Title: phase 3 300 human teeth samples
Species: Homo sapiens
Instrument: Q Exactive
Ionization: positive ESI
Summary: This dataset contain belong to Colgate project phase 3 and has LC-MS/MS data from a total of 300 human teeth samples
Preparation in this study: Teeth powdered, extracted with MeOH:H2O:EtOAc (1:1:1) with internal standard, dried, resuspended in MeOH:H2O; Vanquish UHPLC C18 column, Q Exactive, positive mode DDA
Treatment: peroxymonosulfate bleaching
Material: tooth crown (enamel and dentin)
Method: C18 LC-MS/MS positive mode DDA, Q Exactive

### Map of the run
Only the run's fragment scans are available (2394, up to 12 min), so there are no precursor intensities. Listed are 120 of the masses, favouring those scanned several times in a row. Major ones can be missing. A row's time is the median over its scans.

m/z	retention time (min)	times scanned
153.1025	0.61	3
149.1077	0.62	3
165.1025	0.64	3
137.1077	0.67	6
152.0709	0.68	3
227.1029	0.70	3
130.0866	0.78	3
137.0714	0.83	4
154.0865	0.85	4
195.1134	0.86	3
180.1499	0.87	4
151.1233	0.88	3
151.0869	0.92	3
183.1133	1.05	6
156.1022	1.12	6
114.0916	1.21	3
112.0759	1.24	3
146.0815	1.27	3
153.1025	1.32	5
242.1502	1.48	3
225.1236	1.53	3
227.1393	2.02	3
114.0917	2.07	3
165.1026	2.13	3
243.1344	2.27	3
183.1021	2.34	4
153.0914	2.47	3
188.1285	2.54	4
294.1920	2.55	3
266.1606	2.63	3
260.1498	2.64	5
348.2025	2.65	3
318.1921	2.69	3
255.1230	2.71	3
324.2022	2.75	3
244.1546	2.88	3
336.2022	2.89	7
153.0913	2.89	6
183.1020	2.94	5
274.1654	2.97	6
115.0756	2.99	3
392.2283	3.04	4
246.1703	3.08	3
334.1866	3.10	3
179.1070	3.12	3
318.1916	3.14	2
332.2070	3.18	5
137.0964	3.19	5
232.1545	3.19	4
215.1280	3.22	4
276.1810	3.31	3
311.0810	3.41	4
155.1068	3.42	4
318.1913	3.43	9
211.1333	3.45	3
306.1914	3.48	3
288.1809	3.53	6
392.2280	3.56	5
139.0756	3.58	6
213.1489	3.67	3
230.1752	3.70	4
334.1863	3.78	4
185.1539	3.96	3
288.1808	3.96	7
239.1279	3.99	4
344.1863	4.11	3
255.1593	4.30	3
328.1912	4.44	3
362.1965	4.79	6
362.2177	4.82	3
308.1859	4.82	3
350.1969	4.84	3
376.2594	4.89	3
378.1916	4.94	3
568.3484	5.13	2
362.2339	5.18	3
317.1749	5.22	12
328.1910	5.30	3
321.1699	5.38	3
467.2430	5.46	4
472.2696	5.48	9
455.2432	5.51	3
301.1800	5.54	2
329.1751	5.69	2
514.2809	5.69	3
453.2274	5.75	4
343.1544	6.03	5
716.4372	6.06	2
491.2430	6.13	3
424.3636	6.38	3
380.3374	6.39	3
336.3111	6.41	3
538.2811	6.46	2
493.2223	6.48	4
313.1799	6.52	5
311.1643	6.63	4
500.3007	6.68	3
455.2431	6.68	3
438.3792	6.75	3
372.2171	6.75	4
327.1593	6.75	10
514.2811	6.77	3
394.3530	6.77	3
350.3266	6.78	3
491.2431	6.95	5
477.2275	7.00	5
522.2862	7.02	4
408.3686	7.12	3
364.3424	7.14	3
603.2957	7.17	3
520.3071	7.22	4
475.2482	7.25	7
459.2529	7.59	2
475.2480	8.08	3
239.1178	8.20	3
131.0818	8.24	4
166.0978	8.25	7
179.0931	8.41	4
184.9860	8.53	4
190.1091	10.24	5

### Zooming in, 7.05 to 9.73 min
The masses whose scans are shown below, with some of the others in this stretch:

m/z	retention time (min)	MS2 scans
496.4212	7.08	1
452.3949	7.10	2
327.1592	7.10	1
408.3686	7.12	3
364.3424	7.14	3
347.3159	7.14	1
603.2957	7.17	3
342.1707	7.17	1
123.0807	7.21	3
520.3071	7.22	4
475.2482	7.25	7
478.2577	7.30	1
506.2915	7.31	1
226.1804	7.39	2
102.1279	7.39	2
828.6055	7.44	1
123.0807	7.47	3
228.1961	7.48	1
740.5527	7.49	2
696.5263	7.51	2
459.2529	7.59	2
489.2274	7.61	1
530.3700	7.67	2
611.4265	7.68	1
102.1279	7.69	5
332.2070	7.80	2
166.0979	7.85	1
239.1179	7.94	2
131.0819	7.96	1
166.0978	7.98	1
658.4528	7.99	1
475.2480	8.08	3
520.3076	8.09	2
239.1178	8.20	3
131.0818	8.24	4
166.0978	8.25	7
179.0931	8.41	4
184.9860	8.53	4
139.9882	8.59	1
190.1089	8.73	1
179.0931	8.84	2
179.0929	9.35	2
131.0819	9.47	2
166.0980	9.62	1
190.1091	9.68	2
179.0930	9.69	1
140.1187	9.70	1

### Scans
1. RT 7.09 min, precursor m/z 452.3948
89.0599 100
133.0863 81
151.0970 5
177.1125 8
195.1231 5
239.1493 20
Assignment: [M+NH4]+ of C24H50O6; probably CCCCCCCCCCCCCCOCCOCCOCCOCCOCCO or a near isomer. (p = 0.74).
Annotated peaks:
  239.1493 C10H23O6+
  195.1231 C8H19O5+
  151.0970 C6H15O4+

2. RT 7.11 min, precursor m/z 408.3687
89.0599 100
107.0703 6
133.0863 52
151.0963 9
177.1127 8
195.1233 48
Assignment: [M+NH4]+ of C22H46O5; a weak lead is 2-[2-[2-(2-tetradecoxyethoxy)ethoxy]ethoxy]ethanol, CCCCCCCCCCCCCCOCCOCCOCCOCCO or something close to it. (p = 0.65).
Annotated peaks:
  195.1233 C8H19O5+
  151.0963 C6H15O4+
  107.0703 C4H11O3+

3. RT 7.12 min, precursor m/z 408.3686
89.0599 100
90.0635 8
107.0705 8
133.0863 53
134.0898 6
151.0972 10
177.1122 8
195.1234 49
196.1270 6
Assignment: [M+NH4]+ of C22H46O5; a weak lead is 2-[2-[2-(2-tetradecoxyethoxy)ethoxy]ethoxy]ethanol, CCCCCCCCCCCCCCOCCOCCOCCOCCO or something close to it. (p = 0.65).
Annotated peaks:
  195.1234 C8H19O5+
  151.0972 C6H15O4+
  107.0705 C4H11O3+

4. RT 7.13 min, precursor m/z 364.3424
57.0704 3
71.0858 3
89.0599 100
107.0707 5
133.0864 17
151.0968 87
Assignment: [M+NH4]+ of C20H42O4; a weak lead is 2-[2-(2-tetradecoxyethoxy)ethoxy]ethanol, CCCCCCCCCCCCCCOCCOCCOCCO or something close to it. (p = 0.59).
Annotated peaks:
  151.0968 C6H15O4+
  107.0707 C4H11O3+

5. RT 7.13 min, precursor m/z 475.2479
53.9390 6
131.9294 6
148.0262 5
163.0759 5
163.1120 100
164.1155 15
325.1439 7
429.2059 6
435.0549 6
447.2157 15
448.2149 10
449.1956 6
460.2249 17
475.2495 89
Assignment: Ranked ion formulas (unconfirmed): C22H39N2O7S+, score 0.37. Small ions: 163.1120 C11H15O+.

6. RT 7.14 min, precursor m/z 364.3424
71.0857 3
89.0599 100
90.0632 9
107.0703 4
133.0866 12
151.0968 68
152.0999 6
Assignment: [M+NH4]+ of C20H42O4; a weak lead is 2-[2-(2-tetradecoxyethoxy)ethoxy]ethanol, CCCCCCCCCCCCCCOCCOCCOCCO or something close to it. (p = 0.59).
Annotated peaks:
  151.0968 C6H15O4+
  107.0703 C4H11O3+

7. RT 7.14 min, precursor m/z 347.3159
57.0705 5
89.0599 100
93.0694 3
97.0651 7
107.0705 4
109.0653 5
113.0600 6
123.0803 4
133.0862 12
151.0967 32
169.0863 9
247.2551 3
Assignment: Comes out with scan 4, and together they fit one molecule, C20H42O4, as [M+NH4]+ there and [M+H]+ here. [M+H]+ of C20H42O4; a weak lead is 2-[2-(2-tetradecoxyethoxy)ethoxy]ethanol, CCCCCCCCCCCCCCOCCOCCOCCO or something close to it. (p = 0.56). Likely class: Organooxygen compounds.
Annotated peaks:
  151.0967 C6H15O4+
  113.0600 C6H9O2+
  109.0653 C7H9O+
  107.0705 C4H11O3+
  97.0651 C6H9O+
  57.0705 C4H9+

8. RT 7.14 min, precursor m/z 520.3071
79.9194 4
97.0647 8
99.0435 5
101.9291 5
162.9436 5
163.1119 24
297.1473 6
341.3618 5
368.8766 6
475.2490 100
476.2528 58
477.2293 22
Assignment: Precursor loses C2H7N to 475.2490. Small ions: 163.1119 C11H15O+, 97.0647 C6H9O+.

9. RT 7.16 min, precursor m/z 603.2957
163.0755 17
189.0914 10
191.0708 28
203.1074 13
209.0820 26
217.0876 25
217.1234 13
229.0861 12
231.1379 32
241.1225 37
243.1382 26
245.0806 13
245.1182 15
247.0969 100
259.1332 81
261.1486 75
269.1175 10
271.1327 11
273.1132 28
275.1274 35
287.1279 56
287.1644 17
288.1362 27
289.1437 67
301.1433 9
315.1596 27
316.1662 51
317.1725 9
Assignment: No annotation.

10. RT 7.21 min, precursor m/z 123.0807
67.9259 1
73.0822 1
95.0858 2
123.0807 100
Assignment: Ion formula C8H11O+; adduct and structure open.

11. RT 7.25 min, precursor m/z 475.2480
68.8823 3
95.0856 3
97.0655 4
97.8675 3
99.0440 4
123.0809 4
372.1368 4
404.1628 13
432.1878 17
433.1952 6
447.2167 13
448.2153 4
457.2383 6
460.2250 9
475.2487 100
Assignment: Tentative composition C30H35O5+. This ion alone may not settle the call. (p = 0.51).
Annotated peaks:
  475.2487 precursor
  460.2250 C29H32O5+•
  457.2383 C30H33O4+
  447.2167 C28H31O5+
  404.1628 C25H24O5+•
  372.1368 C24H20O4+•
  99.0440 C5H7O2+
  97.0655 C6H9O+
  95.0856 C7H11+

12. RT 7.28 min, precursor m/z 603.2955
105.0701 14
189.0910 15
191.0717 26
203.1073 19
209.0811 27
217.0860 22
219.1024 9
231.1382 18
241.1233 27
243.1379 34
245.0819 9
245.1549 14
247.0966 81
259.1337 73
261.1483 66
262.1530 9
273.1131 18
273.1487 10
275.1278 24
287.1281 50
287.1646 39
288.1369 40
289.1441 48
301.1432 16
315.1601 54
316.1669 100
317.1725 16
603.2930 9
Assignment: Ranked ion formulas (unconfirmed): C36H43O8+, score 0.83. The first would be C36H42O8 as [M+H]+. If C36H43O8+: peaks explained: 315.1601 C19H23O4+, 301.1432 C18H21O4+, 289.1441 C17H21O4+, 287.1646 C18H23O3+, 287.1281 C17H19O4+, 275.1278 C16H19O4+, 273.1487 C17H21O3+, 273.1131 C16H17O4+, 261.1483 C16H21O3+, 259.1337 C16H19O3+, 247.0966 C14H15O4+, 245.1549 C16H21O2+, 245.0819 C14H13O4+, 243.1379 C16H19O2+, 241.1233 C16H17O2+, 231.1382 C15H19O2+, 219.1024 C13H15O3+, 217.0860 C13H13O3+, 209.0811 C11H13O4+, 203.1073 C13H15O2+, 189.0910 C12H13O2+, 105.0701 C8H9+.

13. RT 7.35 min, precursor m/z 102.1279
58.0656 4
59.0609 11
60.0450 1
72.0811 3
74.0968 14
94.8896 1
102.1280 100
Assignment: Tentatively Triethylamine, CCN(CC)CC (C6H15N, [M+H]+). (p = 0.67).
Candidates for C6H15N [M+H]+, with the chance of each:
  Triethylamine, CCN(CC)CC, p=0.67
  something else, p=0.33
Annotated peaks:
  102.1280 precursor
  74.0968 C4H12N+
  72.0811 C4H10N+
  58.0656 C3H8N+

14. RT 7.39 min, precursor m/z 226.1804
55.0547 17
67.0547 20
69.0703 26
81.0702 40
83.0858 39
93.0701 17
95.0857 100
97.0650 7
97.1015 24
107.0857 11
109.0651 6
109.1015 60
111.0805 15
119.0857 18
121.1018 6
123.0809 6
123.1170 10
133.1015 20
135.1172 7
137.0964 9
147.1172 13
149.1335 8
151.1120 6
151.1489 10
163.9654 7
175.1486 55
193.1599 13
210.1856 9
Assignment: Tentative composition C13H24NO2+. (p = 0.85).
Annotated peaks:
  151.1489 C11H19+
  151.1120 C10H15O+
  149.1335 C11H17+
  147.1172 C11H15+
  137.0964 C9H13O+
  135.1172 C10H15+
  133.1015 C10H13+
  123.1170 C9H15+
  121.1018 C9H13+
  119.0857 C9H11+
  111.0805 C7H11O+
  109.1015 C8H13+
  109.0651 C7H9O+
  107.0857 C8H11+
  97.1015 C7H13+
  97.0650 C6H9O+
  95.0857 C7H11+
  93.0701 C7H9+
  83.0858 C6H11+
  81.0702 C6H9+
  69.0703 C5H9+
  67.0547 C5H7+
  55.0547 C4H7+

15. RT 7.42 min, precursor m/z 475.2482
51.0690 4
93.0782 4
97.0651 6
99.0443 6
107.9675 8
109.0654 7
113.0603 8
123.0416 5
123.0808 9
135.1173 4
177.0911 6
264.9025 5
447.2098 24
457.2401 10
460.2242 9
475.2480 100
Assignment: Tentative composition C30H35O5+. This ion alone may not settle the call.

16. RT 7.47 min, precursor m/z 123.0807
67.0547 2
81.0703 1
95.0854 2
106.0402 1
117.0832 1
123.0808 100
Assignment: C8H11O+; most likely C8H10O as [M+H]+. No structure assigned. (p = 0.76).
Candidates for C8H10O [M+H]+, with the chance of each:
  tetracyclo[5.1.0.01,3.04,6]octan-5-ol, OC1C2C1C1CC13CC23, p=0.18
  1,2,3,5-tetrahydropentalen-2-ol, OC1CC2=CCC=C2C1, p=0.06
  5-oxatetracyclo[5.2.0.01,3.04,6]nonane, C1CC23CC2C2OC2C13, p=0.06
  something else, p=0.70
Annotated peaks:
  95.0854 C7H11+
  81.0703 C6H9+
  67.0547 C5H7+

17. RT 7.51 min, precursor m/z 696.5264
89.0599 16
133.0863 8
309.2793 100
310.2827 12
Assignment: [M+NH4]+ of C36H70O11; a weak lead is CCCCCCCCC=CCCCCCCCC(=O)OCCOCCOCCOCCOCCOCCOCCOCCOCCO or something close to it. (p = 0.65).
Annotated peaks:
  309.2793 C20H37O2+
  133.0863 C6H13O3+
  89.0599 C4H9O2+

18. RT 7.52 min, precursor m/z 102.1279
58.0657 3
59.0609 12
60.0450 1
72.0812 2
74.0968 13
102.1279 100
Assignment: Tentatively Triethylamine, CCN(CC)CC (C6H15N, [M+H]+). (p = 0.61).
Candidates for C6H15N [M+H]+, with the chance of each:
  Triethylamine, CCN(CC)CC, p=0.61
  hexylamine, CCCCCCN, p=0.03
  something else, p=0.36
Annotated peaks:
  102.1279 precursor
  74.0968 C4H12N+
  72.0812 C4H10N+
  58.0657 C3H8N+

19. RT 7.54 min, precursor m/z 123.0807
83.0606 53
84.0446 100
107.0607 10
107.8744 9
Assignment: Tentative composition C8H11O+. This scan alone may not settle the call. Some main peaks are unassigned, so the spectrum may be mixed.

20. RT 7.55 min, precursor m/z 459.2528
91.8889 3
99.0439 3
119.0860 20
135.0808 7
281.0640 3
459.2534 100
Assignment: Ranked ion formulas (unconfirmed): C30H35O4+, score 0.45. Small ions: 135.0808 C9H11O+, 119.0860 C9H11+, 99.0439 C5H7O2+.

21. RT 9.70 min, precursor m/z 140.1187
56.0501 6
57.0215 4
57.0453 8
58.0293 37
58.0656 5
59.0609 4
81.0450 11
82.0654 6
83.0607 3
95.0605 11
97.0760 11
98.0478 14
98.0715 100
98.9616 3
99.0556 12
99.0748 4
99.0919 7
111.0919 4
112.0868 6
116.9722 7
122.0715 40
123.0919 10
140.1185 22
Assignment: Ion formula C7H14N3+; adduct and structure open. (p = 1.00).
Annotated peaks:
  140.1185 precursor
  112.0868 C5H10N3+
  99.0919 C5H11N2+
  98.0715 C4H8N3+
  97.0760 C5H9N2+
  95.0605 C5H7N2+
  82.0654 C5H8N+
  81.0450 C4H5N2+
  59.0609 C2H7N2+
  58.0656 C3H8N+
  57.0453 C2H5N2+
  56.0501 C3H6N+

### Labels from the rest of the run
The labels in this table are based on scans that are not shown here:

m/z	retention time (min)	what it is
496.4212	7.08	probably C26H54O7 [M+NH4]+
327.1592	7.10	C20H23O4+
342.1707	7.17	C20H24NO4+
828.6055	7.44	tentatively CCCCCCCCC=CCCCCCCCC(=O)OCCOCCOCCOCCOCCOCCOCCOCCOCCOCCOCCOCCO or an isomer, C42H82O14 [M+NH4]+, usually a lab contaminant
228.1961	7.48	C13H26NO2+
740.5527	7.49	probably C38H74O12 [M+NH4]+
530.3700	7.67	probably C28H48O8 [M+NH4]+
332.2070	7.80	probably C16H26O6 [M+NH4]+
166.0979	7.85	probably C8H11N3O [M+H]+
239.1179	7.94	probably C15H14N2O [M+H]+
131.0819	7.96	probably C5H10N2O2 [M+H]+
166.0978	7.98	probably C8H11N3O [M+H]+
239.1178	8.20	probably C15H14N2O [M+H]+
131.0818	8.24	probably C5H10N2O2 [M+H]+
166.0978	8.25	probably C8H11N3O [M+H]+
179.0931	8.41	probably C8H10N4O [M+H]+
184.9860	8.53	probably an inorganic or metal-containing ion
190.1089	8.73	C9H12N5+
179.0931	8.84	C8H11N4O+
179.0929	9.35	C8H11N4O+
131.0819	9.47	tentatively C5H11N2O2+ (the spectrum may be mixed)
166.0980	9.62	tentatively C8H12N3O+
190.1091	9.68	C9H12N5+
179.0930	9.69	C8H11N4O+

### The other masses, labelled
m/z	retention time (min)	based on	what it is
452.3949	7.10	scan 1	likely CCCCCCCCCCCCCCOCCOCCOCCOCCOCCO or an isomer, C24H50O6 [M+NH4]+, usually a lab contaminant
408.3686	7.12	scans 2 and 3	tentatively 2-[2-[2-(2-tetradecoxyethoxy)ethoxy]ethoxy]ethanol or an isomer, C22H46O5 [M+NH4]+, usually a lab contaminant
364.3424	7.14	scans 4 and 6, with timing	probably [M+NH4]+ of the molecule that gives 347.3159 (tentatively 2-[2-(2-tetradecoxyethoxy)ethoxy]ethanol or an isomer), usually a lab contaminant
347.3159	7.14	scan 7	tentatively 2-[2-(2-tetradecoxyethoxy)ethoxy]ethanol or an isomer, C20H42O4 [M+H]+, usually a lab contaminant
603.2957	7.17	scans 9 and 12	unassigned
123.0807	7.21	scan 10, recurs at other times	probably C8H11O+ (perhaps background, or a peak's tail)
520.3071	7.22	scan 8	unassigned
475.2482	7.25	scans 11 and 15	tentatively C30H35O5+
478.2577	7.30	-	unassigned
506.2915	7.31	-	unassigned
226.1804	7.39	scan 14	tentatively C13H24NO2+
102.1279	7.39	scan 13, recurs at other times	tentatively Triethylamine, C6H15N [M+H]+, usually a lab contaminant (perhaps background, or a peak's tail)
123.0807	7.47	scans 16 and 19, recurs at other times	probably C8H10O [M+H]+ (perhaps background, or a peak's tail)
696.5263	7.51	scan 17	tentatively CCCCCCCCC=CCCCCCCCC(=O)OCCOCCOCCOCCOCCOCCOCCOCCOCCO or an isomer, C36H70O11 [M+NH4]+, usually a lab contaminant
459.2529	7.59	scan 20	unassigned
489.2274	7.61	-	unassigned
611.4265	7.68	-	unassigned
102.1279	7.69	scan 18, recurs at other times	tentatively Triethylamine, C6H15N [M+H]+, usually a lab contaminant (perhaps background, or a peak's tail)
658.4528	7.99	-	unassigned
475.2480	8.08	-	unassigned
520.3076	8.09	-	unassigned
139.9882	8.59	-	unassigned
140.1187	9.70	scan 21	C7H14N3+

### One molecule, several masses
- At 7.14 min, 2 masses probably come from one molecule, tentatively 2-[2-(2-tetradecoxyethoxy)ethoxy]ethanol or an isomer (C20H42O4), usually a lab contaminant: 347.3159 [M+H]+ and 364.3424 [M+NH4]+.